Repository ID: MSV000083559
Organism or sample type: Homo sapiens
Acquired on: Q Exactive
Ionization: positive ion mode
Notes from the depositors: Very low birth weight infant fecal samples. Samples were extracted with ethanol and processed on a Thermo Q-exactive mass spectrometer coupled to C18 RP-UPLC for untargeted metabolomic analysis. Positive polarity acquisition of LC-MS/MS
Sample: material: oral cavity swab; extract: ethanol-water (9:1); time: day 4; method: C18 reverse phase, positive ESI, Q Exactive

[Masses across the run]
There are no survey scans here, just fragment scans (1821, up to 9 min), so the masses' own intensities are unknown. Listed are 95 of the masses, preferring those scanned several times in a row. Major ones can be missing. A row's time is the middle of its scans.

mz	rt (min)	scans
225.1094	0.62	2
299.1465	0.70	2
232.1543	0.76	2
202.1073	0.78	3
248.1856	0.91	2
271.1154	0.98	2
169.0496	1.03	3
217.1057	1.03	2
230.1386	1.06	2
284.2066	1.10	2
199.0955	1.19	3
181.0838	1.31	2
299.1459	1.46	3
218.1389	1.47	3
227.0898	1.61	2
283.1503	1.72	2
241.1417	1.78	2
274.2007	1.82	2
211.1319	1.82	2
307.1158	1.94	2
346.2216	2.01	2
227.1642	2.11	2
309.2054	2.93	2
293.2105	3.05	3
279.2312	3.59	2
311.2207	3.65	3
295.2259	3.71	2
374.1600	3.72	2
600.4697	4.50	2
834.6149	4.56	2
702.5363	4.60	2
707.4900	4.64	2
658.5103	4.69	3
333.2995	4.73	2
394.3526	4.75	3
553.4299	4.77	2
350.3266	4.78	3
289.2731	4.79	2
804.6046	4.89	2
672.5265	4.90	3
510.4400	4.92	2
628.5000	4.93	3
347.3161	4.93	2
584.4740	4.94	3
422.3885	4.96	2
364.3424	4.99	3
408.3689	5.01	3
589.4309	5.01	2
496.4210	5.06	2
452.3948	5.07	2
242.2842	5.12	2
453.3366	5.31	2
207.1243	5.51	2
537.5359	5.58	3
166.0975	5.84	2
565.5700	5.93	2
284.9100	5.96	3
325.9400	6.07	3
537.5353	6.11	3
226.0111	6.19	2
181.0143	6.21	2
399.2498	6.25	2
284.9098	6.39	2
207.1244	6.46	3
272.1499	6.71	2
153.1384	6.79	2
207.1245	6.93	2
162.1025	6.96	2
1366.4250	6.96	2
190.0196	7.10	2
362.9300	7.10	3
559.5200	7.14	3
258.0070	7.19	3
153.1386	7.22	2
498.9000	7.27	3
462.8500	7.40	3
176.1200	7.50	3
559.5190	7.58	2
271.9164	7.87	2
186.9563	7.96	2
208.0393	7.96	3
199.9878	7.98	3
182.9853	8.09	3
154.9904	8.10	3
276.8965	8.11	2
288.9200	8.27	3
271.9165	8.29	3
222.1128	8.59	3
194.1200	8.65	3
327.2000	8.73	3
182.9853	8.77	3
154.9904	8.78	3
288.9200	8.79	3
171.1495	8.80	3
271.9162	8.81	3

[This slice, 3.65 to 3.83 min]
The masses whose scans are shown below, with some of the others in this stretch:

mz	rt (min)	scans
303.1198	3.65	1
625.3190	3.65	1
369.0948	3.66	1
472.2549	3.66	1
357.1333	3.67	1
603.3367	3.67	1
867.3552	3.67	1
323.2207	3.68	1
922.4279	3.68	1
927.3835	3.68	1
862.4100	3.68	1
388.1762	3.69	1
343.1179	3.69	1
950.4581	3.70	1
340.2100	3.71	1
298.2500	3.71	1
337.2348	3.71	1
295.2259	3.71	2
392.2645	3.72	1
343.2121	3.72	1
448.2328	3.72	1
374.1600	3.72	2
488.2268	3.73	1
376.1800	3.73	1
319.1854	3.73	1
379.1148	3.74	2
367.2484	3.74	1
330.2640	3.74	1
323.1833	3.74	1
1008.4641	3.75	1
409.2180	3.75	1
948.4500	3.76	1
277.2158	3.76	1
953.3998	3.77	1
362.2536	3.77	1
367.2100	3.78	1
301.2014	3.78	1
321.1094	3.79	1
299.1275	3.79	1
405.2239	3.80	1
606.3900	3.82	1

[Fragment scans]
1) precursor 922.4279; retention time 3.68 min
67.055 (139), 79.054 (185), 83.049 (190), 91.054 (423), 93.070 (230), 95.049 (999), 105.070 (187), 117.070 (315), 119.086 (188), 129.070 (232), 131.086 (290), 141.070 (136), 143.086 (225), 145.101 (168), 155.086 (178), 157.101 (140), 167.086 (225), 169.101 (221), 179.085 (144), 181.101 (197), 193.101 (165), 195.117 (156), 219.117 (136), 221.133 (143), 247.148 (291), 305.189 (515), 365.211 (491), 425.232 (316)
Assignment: Small ions: 169.101 C13H13+, 157.101 C12H13+, 155.086 C12H11+, 145.101 C11H13+, 143.086 C11H11+, 141.070 C11H9+, 131.086 C10H11+, 129.070 C10H9+, 119.086 C9H11+, 117.070 C9H9+, 105.070 C8H9+, 95.049 C6H7O+, 93.070 C7H9+, 91.054 C7H7+, 83.049 C5H7O+, 79.054 C6H7+, 67.055 C5H7+. Possible markers: 91.054 (benzyl or tropylium). No confident formula. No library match.

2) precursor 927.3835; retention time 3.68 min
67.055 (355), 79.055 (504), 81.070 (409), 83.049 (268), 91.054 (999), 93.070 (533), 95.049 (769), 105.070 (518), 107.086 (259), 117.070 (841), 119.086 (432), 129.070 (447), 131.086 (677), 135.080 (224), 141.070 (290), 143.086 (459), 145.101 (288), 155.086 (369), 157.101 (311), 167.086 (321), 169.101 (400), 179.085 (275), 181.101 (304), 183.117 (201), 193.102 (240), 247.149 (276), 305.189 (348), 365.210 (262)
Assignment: Small ions: 169.101 C13H13+, 157.101 C12H13+, 155.086 C12H11+, 145.101 C11H13+, 143.086 C11H11+, 141.070 C11H9+, 135.080 C9H11O+, 131.086 C10H11+, 129.070 C10H9+, 119.086 C9H11+, 117.070 C9H9+, 107.086 C8H11+, 105.070 C8H9+, 95.049 C6H7O+, 93.070 C7H9+, 91.054 C7H7+, 83.049 C5H7O+, 81.070 C6H9+, 79.055 C6H7+, 67.055 C5H7+. Possible markers: 91.054 (benzyl or tropylium). No confident formula. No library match.

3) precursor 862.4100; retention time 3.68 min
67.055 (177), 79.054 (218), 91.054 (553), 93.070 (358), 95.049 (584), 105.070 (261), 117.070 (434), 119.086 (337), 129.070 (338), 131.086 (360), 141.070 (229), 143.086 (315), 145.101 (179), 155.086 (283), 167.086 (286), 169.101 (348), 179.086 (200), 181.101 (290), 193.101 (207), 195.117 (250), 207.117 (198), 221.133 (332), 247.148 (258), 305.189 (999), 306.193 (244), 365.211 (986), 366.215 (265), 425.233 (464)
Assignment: Small ions: 169.101 C13H13+, 155.086 C12H11+, 145.101 C11H13+, 143.086 C11H11+, 141.070 C11H9+, 131.086 C10H11+, 129.070 C10H9+, 119.086 C9H11+, 117.070 C9H9+, 105.070 C8H9+, 95.049 C6H7O+, 93.070 C7H9+, 91.054 C7H7+, 79.054 C6H7+, 67.055 C5H7+. Possible markers: 91.054 (benzyl or tropylium). No confident formula. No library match.

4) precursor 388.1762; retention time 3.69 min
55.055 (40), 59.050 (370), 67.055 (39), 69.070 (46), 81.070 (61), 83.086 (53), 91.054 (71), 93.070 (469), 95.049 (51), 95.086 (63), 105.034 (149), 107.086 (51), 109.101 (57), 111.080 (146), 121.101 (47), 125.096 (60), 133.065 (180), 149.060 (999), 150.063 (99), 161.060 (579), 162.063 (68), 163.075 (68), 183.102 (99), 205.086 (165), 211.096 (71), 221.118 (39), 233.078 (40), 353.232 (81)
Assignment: Ion C21H26NO6+, likely [M+NH4]+ of C21H22O6; structure open.
Peak assignments:
55.055 = C4H7+
59.050 = C3H7O+
69.070 = C5H9+
81.070 = C6H9+
83.086 = C6H11+
91.054 = C7H7+
93.070 = C7H9+
95.049 = C6H7O+
95.086 = C7H11+
105.034 = C7H5O+
107.086 = C8H11+
109.101 = C8H13+
111.080 = C7H11O+
121.101 = C9H13+
125.096 = C8H13O+
133.065 = C9H9O+
149.060 = C9H9O2+
161.060 = C10H9O2+
163.075 = C10H11O2+
183.102 = C10H15O3+
205.086 = C12H13O3+ (C9H13NO3 lost)
211.096 = C11H15O4+ (C10H11NO2 lost)

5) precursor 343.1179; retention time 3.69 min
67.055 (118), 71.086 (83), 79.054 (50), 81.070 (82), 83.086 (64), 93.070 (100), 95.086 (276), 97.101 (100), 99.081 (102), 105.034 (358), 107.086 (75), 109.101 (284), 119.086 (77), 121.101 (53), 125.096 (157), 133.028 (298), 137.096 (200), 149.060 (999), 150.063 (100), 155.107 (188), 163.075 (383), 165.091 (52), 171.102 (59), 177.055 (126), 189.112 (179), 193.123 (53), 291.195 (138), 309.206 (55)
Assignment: Ion C19H19O6+, likely [M+H]+ of C19H18O6; structure open.
Peak assignments:
67.055 = C5H7+
71.086 = C5H11+
79.054 = C6H7+
81.070 = C6H9+
83.086 = C6H11+
93.070 = C7H9+
95.086 = C7H11+
97.101 = C7H13+
99.081 = C6H11O+
105.034 = C7H5O+
107.086 = C8H11+
109.101 = C8H13+
119.086 = C9H11+
121.101 = C9H13+
125.096 = C8H13O+
133.028 = C8H5O2+
137.096 = C9H13O+
149.060 = C9H9O2+ (C10H10O4 lost)
163.075 = C10H11O2+ (C9H8O4 lost)
165.091 = C10H13O2+ (C9H6O4 lost)
177.055 = C10H9O3+ (C9H10O3 lost)
Structure candidates for C19H18O6 [M+H]+, most likely first:
2-[2-(2-oxo-2-phenylacetyl)oxyethoxy]ethyl benzoate, O=C(OCCOCCOC(=O)c1ccccc1)C(=O)c1ccccc1 (25%)
[3-(2-benzoyloxyethoxy)-3-oxopropyl] benzoate, O=C(CCOC(=O)c1ccccc1)OCCOC(=O)c1ccccc1 (4%)
not listed (71%)

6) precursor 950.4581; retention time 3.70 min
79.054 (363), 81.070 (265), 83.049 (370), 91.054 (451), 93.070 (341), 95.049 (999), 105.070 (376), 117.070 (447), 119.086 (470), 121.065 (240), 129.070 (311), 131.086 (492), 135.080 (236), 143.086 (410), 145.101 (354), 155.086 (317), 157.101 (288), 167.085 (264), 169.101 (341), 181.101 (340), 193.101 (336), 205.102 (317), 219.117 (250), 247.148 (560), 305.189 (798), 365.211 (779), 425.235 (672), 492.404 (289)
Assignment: Small ions: 169.101 C13H13+, 157.101 C12H13+, 155.086 C12H11+, 145.101 C11H13+, 143.086 C11H11+, 131.086 C10H11+, 129.070 C10H9+, 121.065 C8H9O+, 119.086 C9H11+, 117.070 C9H9+, 105.070 C8H9+, 95.049 C6H7O+, 93.070 C7H9+, 91.054 C7H7+, 83.049 C5H7O+, 81.070 C6H9+, 79.054 C6H7+. Possible markers: 91.054 (benzyl or tropylium). No confident formula. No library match.

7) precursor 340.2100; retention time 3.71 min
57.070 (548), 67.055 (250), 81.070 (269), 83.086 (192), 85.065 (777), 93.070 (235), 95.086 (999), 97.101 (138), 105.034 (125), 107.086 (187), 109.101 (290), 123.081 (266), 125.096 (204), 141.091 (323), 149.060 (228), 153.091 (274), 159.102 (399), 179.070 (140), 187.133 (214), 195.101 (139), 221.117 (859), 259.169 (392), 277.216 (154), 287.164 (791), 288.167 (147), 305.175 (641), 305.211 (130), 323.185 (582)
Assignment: Ion C18H30NO5+, likely [M+NH4]+ of C18H26O5; structure open. A better scan would help confirm this.
Peak assignments:
57.070 = C4H9+
67.055 = C5H7+
81.070 = C6H9+
83.086 = C6H11+
85.065 = C5H9O+
93.070 = C7H9+
95.086 = C7H11+
97.101 = C7H13+
105.034 = C7H5O+
107.086 = C8H11+
109.101 = C8H13+
123.081 = C8H11O+
125.096 = C8H13O+
141.091 = C8H13O2+ (C10H17NO3 lost)
149.060 = C9H9O2+ (C9H21NO3 lost)
153.091 = C9H13O2+ (C9H17NO3 lost)
159.102 = C8H15O3+ (C10H15NO2 lost)
179.070 = C10H11O3+ (C8H19NO2 lost)
187.133 = C10H19O3+ (C8H11NO2 lost)
195.101 = C11H15O3+ (C7H15NO2 lost)
221.117 = C13H17O3+ (C5H13NO2 lost)
259.169 = C17H23O2+
287.164 = C18H23O3+ (2 H2O + NH3 lost)
305.175 = C18H25O4+ (H2O + NH3 lost)
323.185 = C18H27O5+ (NH3 lost)

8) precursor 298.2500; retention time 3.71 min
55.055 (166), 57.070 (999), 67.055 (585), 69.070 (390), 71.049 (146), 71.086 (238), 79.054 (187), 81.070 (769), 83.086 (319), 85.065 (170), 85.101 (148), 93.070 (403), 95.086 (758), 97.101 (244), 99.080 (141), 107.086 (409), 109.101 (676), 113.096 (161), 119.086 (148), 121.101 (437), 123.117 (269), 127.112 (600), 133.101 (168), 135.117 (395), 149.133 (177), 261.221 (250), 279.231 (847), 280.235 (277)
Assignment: Small ions: 149.133 C11H17+, 135.117 C10H15+, 133.101 C10H13+, 127.112 C8H15O+, 123.117 C9H15+, 121.101 C9H13+, 119.086 C9H11+, 113.096 C7H13O+, 109.101 C8H13+, 107.086 C8H11+, 99.080 C6H11O+, 97.101 C7H13+, 95.086 C7H11+, 93.070 C7H9+, 85.101 C6H13+, 85.065 C5H9O+, 83.086 C6H11+, 81.070 C6H9+, 79.054 C6H7+, 71.086 C5H11+, 71.049 C4H7O+, 69.070 C5H9+, 67.055 C5H7+, 57.070 C4H9+, 55.055 C4H7+. Candidate ion formulas, none certain: C16H32N3O2+, score 0.10. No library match.

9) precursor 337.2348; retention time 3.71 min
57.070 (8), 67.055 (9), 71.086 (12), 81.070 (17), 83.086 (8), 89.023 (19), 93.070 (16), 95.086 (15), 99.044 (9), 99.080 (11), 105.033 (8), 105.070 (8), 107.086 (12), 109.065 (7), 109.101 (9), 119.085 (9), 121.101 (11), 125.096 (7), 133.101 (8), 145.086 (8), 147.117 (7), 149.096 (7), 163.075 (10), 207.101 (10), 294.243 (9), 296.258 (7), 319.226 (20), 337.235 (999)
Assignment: Ion C18H34NaO4+, likely [M+Na]+ of C18H34O4; structure open.
Peak assignments:
57.070 = C4H9+
67.055 = C5H7+
71.086 = C5H11+
81.070 = C6H9+
83.086 = C6H11+
89.023 = C3H5O3+
93.070 = C7H9+
95.086 = C7H11+
99.044 = C5H7O2+
99.080 = C6H11O+
105.033 = C7H5O+
105.070 = C8H9+
107.086 = C8H11+
109.065 = C7H9O+
109.101 = C8H13+
119.085 = C9H11+
121.101 = C9H13+
125.096 = C8H13O+
133.101 = C10H13+
145.086 = C7H13O3+ (C11H21NaO lost)
147.117 = C11H15+
149.096 = C10H13O+
319.226 = C18H32NaO3+ (H2O lost)
337.235 = precursor

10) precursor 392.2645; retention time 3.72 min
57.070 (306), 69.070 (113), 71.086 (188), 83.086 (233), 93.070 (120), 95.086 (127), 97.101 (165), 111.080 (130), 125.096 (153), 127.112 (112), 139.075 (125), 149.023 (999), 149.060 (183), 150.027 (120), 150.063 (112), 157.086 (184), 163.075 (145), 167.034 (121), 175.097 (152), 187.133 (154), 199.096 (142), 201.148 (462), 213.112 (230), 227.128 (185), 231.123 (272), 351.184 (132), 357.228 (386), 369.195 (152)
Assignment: Ion formula probably C19H38NO7+.
Peak assignments:
57.070 = C4H9+
69.070 = C5H9+
71.086 = C5H11+
83.086 = C6H11+
93.070 = C7H9+
95.086 = C7H11+
97.101 = C7H13+
111.080 = C7H11O+
125.096 = C8H13O+
127.112 = C8H15O+
139.075 = C8H11O2+
149.023 = C8H5O3+
149.060 = C9H9O2+
157.086 = C8H13O3+
163.075 = C10H11O2+
167.034 = C8H7O4+
175.097 = C8H15O4+
187.133 = C10H19O3+
199.096 = C10H15O4+
201.148 = C11H21O3+ (C8H17NO4 lost)
213.112 = C11H17O4+
231.123 = C11H19O5+ (C8H19NO2 lost)
357.228 = C19H33O6+ (H2O + NH3 lost)

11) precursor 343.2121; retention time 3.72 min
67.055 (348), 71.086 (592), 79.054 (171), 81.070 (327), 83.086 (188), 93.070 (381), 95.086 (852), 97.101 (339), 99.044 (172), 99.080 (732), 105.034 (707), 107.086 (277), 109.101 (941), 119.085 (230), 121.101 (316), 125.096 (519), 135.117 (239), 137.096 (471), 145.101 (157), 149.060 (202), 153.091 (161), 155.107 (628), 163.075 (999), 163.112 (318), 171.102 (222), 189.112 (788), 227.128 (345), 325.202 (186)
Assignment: Ion C18H31O6+, likely [M+H]+ of C18H30O6; structure open.
Peak assignments:
67.055 = C5H7+
71.086 = C5H11+
79.054 = C6H7+
81.070 = C6H9+
83.086 = C6H11+
93.070 = C7H9+
95.086 = C7H11+
97.101 = C7H13+
99.044 = C5H7O2+
99.080 = C6H11O+
105.034 = C7H5O+
107.086 = C8H11+
109.101 = C8H13+
119.085 = C9H11+
121.101 = C9H13+
125.096 = C8H13O+
135.117 = C10H15+
137.096 = C9H13O+
145.101 = C11H13+
149.060 = C9H9O2+
153.091 = C9H13O2+ (C9H18O4 lost)
155.107 = C9H15O2+ (C9H16O4 lost)
163.075 = C10H11O2+
163.112 = C11H15O+ (C7H16O5 lost)
171.102 = C9H15O3+ (C9H16O3 lost)
189.112 = C9H17O4+ (C9H14O2 lost)
227.128 = C12H19O4+ (C6H12O2 lost)
325.202 = C18H29O5+ (H2O lost)

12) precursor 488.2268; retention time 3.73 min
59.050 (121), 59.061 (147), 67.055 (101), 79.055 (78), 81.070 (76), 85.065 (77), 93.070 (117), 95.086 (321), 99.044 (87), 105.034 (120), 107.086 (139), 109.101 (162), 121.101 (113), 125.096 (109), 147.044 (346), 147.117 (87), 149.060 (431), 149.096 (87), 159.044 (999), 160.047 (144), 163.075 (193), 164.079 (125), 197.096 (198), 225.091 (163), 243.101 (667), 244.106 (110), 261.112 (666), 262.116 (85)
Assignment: Ion formula probably C26H34NO8+. This spectrum alone may not be enough to confirm it.
Peak assignments:
59.050 = C3H7O+
67.055 = C5H7+
79.055 = C6H7+
81.070 = C6H9+
85.065 = C5H9O+
93.070 = C7H9+
95.086 = C7H11+
99.044 = C5H7O2+
105.034 = C7H5O+
107.086 = C8H11+
109.101 = C8H13+
121.101 = C9H13+
125.096 = C8H13O+
147.044 = C9H7O2+
147.117 = C11H15+
149.060 = C9H9O2+
149.096 = C10H13O+
159.044 = C10H7O2+
163.075 = C10H11O2+
197.096 = C14H13O+
225.091 = C15H13O2+
243.101 = C15H15O3+
261.112 = C15H17O4+

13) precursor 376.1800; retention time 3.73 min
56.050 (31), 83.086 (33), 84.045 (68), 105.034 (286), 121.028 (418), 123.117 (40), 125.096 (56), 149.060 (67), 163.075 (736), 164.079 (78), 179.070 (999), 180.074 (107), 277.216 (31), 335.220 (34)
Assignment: Small ions: 125.096 C8H13O+, 84.045 C4H6NO+. No confident formula. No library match.

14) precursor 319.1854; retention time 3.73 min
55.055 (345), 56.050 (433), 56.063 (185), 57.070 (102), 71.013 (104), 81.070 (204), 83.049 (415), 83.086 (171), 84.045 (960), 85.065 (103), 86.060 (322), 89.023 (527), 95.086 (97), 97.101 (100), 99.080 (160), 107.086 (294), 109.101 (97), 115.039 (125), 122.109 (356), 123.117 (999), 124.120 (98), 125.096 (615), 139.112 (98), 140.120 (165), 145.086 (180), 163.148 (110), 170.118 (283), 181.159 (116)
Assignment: Ion C14H27N2O6+, likely [M+NH4]+ of C14H23NO6; structure open. Another ion of the same compound would help confirm this.
Peak assignments:
55.055 = C4H7+
56.050 = C3H6N+
57.070 = C4H9+
71.013 = C3H3O2+
81.070 = C6H9+
83.049 = C5H7O+
83.086 = C6H11+
84.045 = C4H6NO+
85.065 = C5H9O+
86.060 = C4H8NO+
89.023 = C3H5O3+
95.086 = C7H11+
97.101 = C7H13+
99.080 = C6H11O+
107.086 = C8H11+
109.101 = C8H13+
115.039 = C5H7O3+
123.117 = C9H15+ (C5H12N2O6 lost)
125.096 = C8H13O+ (C6H14N2O5 lost)
139.112 = C9H15O+ (C5H12N2O5 lost)
145.086 = C7H13O3+ (C7H14N2O3 lost)
163.148 = C12H19+ (C2H8N2O6 lost)
170.118 = C9H16NO2+ (C5H11NO4 lost)
181.159 = C12H21O+ (C2H6N2O5 lost)

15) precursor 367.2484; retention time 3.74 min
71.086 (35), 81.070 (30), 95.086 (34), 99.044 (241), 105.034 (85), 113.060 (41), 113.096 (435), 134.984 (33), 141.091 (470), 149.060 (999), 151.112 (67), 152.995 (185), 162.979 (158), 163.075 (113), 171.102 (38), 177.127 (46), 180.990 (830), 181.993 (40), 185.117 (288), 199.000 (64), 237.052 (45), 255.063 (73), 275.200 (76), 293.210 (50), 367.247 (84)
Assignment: Ion formula probably C21H35O5+. A better scan would help confirm this.
Peak assignments:
99.044 = C5H7O2+
105.034 = C7H5O+
113.060 = C6H9O2+
113.096 = C7H13O+
141.091 = C8H13O2+
149.060 = C9H9O2+
151.112 = C10H15O+
163.075 = C10H11O2+
177.127 = C12H17O+ (C9H18O4 lost)
185.117 = C10H17O3+ (C11H18O2 lost)
275.200 = C18H27O2+ (C3H8O3 lost)
293.210 = C18H29O3+ (C3H6O2 lost)
367.247 = precursor

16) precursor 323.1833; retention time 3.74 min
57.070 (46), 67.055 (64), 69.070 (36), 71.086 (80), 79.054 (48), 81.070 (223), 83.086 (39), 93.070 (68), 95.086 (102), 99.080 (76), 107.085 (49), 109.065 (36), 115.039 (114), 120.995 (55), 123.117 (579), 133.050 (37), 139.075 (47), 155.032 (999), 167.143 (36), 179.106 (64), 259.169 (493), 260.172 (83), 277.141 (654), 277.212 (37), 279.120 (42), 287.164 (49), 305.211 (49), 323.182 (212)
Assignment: Elutes with scan 7, and together they fit one molecule, C18H26O5, as [M+NH4]+ there and [M+H]+ here. Without that clue: Ion formula probably C16H28NaO5+. Another ion of the same compound would help confirm this.
Peak assignments:
57.070 = C4H9+
67.055 = C5H7+
71.086 = C5H11+
79.054 = C6H7+
81.070 = C6H9+
93.070 = C7H9+
95.086 = C7H11+
99.080 = C6H11O+
107.085 = C8H11+
115.039 = C5H7O3+
123.117 = C9H15+
139.075 = C8H11O2+ (C8H17NaO3 lost)
155.032 = C5H8NaO4+ (C11H20O lost)
179.106 = C11H15O2+
277.141 = C14H22NaO4+ (C2H6O lost)
279.120 = C13H20NaO5+ (C3H8 lost)
323.182 = precursor

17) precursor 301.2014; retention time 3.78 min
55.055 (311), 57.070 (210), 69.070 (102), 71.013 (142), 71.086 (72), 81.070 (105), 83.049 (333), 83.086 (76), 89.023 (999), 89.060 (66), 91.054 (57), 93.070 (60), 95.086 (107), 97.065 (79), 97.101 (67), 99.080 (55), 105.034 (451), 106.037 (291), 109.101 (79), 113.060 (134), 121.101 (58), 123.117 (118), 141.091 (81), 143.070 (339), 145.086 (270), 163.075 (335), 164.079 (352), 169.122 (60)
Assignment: The ion is C16H29O5+. Another ion of the same compound would help confirm this.
Peak assignments:
55.055 = C4H7+
57.070 = C4H9+
69.070 = C5H9+
71.013 = C3H3O2+
71.086 = C5H11+
81.070 = C6H9+
83.049 = C5H7O+
83.086 = C6H11+
89.023 = C3H5O3+
89.060 = C4H9O2+
91.054 = C7H7+
93.070 = C7H9+
95.086 = C7H11+
97.065 = C6H9O+
97.101 = C7H13+
99.080 = C6H11O+
105.034 = C7H5O+
109.101 = C8H13+ (C8H16O5 lost)
113.060 = C6H9O2+ (C10H20O3 lost)
121.101 = C9H13+ (C7H16O5 lost)
123.117 = C9H15+ (C7H14O5 lost)
141.091 = C8H13O2+ (C8H16O3 lost)
143.070 = C7H11O3+ (C9H18O2 lost)
145.086 = C7H13O3+ (C9H16O2 lost)
163.075 = C10H11O2+
169.122 = C10H17O2+ (C6H12O3 lost)

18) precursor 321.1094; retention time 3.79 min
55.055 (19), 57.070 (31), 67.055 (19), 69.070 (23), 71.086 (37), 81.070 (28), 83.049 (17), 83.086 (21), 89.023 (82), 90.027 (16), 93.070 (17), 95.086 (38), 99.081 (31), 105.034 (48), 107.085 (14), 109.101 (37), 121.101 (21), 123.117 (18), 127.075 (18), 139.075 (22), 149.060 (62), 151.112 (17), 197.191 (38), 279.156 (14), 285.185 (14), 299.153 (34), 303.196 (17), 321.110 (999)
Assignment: Ion C18H18NaO4+, likely [M+Na]+ of C18H18O4; structure open. Another ion of the same compound would help confirm this.
Peak assignments:
55.055 = C4H7+
57.070 = C4H9+
67.055 = C5H7+
69.070 = C5H9+
71.086 = C5H11+
81.070 = C6H9+
83.049 = C5H7O+
83.086 = C6H11+
89.023 = C3H5O3+
93.070 = C7H9+
95.086 = C7H11+
99.081 = C6H11O+
105.034 = C7H5O+
107.085 = C8H11+
109.101 = C8H13+
121.101 = C9H13+
127.075 = C7H11O2+ (C11H7NaO2 lost)
139.075 = C8H11O2+ (C10H7NaO2 lost)
149.060 = C9H9O2+ (C9H9NaO2 lost)
151.112 = C10H15O+ (C8H3NaO3 lost)
321.110 = precursor

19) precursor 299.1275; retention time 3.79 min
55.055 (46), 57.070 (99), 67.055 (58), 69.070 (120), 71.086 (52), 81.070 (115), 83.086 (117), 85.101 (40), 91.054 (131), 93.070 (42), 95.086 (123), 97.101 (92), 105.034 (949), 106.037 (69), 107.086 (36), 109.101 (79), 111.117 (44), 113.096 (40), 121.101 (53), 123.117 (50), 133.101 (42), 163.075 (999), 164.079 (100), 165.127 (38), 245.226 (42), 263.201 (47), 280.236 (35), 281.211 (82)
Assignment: Elutes with scan 18, and the two masses fit one molecule, C18H18O4, as [M+Na]+ there and [M+H]+ here. The ion is then C18H19O4+.
Peak assignments:
55.055 = C4H7+
57.070 = C4H9+
67.055 = C5H7+
69.070 = C5H9+
71.086 = C5H11+
81.070 = C6H9+
83.086 = C6H11+
91.054 = C7H7+
93.070 = C7H9+
95.086 = C7H11+
97.101 = C7H13+
105.034 = C7H5O+ (C11H14O3 lost)
109.101 = C8H13+ (C10H6O4 lost)
121.101 = C9H13+ (C9H6O4 lost)
133.101 = C10H13+ (C8H6O4 lost)
163.075 = C10H11O2+ (C8H8O2 lost)

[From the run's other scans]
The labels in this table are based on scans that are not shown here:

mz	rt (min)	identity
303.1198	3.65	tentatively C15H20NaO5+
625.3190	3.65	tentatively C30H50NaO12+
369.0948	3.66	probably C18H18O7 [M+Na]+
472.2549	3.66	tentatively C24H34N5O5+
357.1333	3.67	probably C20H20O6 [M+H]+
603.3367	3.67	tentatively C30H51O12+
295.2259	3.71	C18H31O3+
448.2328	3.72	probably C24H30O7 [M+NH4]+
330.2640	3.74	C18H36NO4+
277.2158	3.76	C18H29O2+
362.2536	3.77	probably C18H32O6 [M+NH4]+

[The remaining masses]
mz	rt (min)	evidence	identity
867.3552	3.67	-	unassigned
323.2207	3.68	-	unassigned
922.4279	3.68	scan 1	unassigned
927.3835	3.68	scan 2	unassigned
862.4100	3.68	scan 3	unassigned
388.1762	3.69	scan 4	probably C21H22O6 [M+NH4]+
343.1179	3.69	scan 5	probably C19H18O6 [M+H]+
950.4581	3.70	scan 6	unassigned
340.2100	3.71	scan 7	probably C18H26O5 [M+NH4]+
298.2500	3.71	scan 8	unassigned
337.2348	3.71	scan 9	probably C18H34O4 [M+Na]+
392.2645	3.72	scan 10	tentatively C19H38NO7+
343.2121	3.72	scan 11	probably C18H30O6 [M+H]+
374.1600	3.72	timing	probably [M+NH4]+ of the molecule that gives 357.1333 (C20H20O6)
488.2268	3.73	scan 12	tentatively C26H34NO8+
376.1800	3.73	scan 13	unassigned
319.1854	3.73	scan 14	probably C14H23NO6 [M+NH4]+
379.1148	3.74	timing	probably [M+Na]+ of the molecule that gives 357.1333 (C20H20O6)
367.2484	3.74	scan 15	tentatively C21H35O5+
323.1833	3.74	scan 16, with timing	tentatively C16H28NaO5+, though it may just be [M+H]+ of the molecule that gives 340.2100 (C18H26O5)
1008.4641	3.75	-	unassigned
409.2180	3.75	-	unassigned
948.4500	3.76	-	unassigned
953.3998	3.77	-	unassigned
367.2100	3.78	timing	probably [M+Na]+ of the molecule that gives 362.2536 (C18H32O6)
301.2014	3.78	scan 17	probably C16H29O5+
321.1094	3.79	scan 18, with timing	probably [M+Na]+ of the molecule that gives 299.1275 (C18H18O4)
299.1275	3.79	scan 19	probably C18H18O4 [M+H]+
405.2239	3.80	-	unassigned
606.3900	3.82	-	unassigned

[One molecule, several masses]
- At 3.67 min, 3 masses probably come from one molecule, C20H20O6: 357.1333 [M+H]+, 379.1148 [M+Na]+ and 374.1600 [M+NH4]+.
- At 3.77 min, 2 masses probably come from one molecule, C18H32O6: 362.2536 [M+NH4]+ and 367.2100 [M+Na]+.
- At 3.79 min, 2 masses probably come from one molecule, C18H18O4: 299.1275 [M+H]+ and 321.1094 [M+Na]+.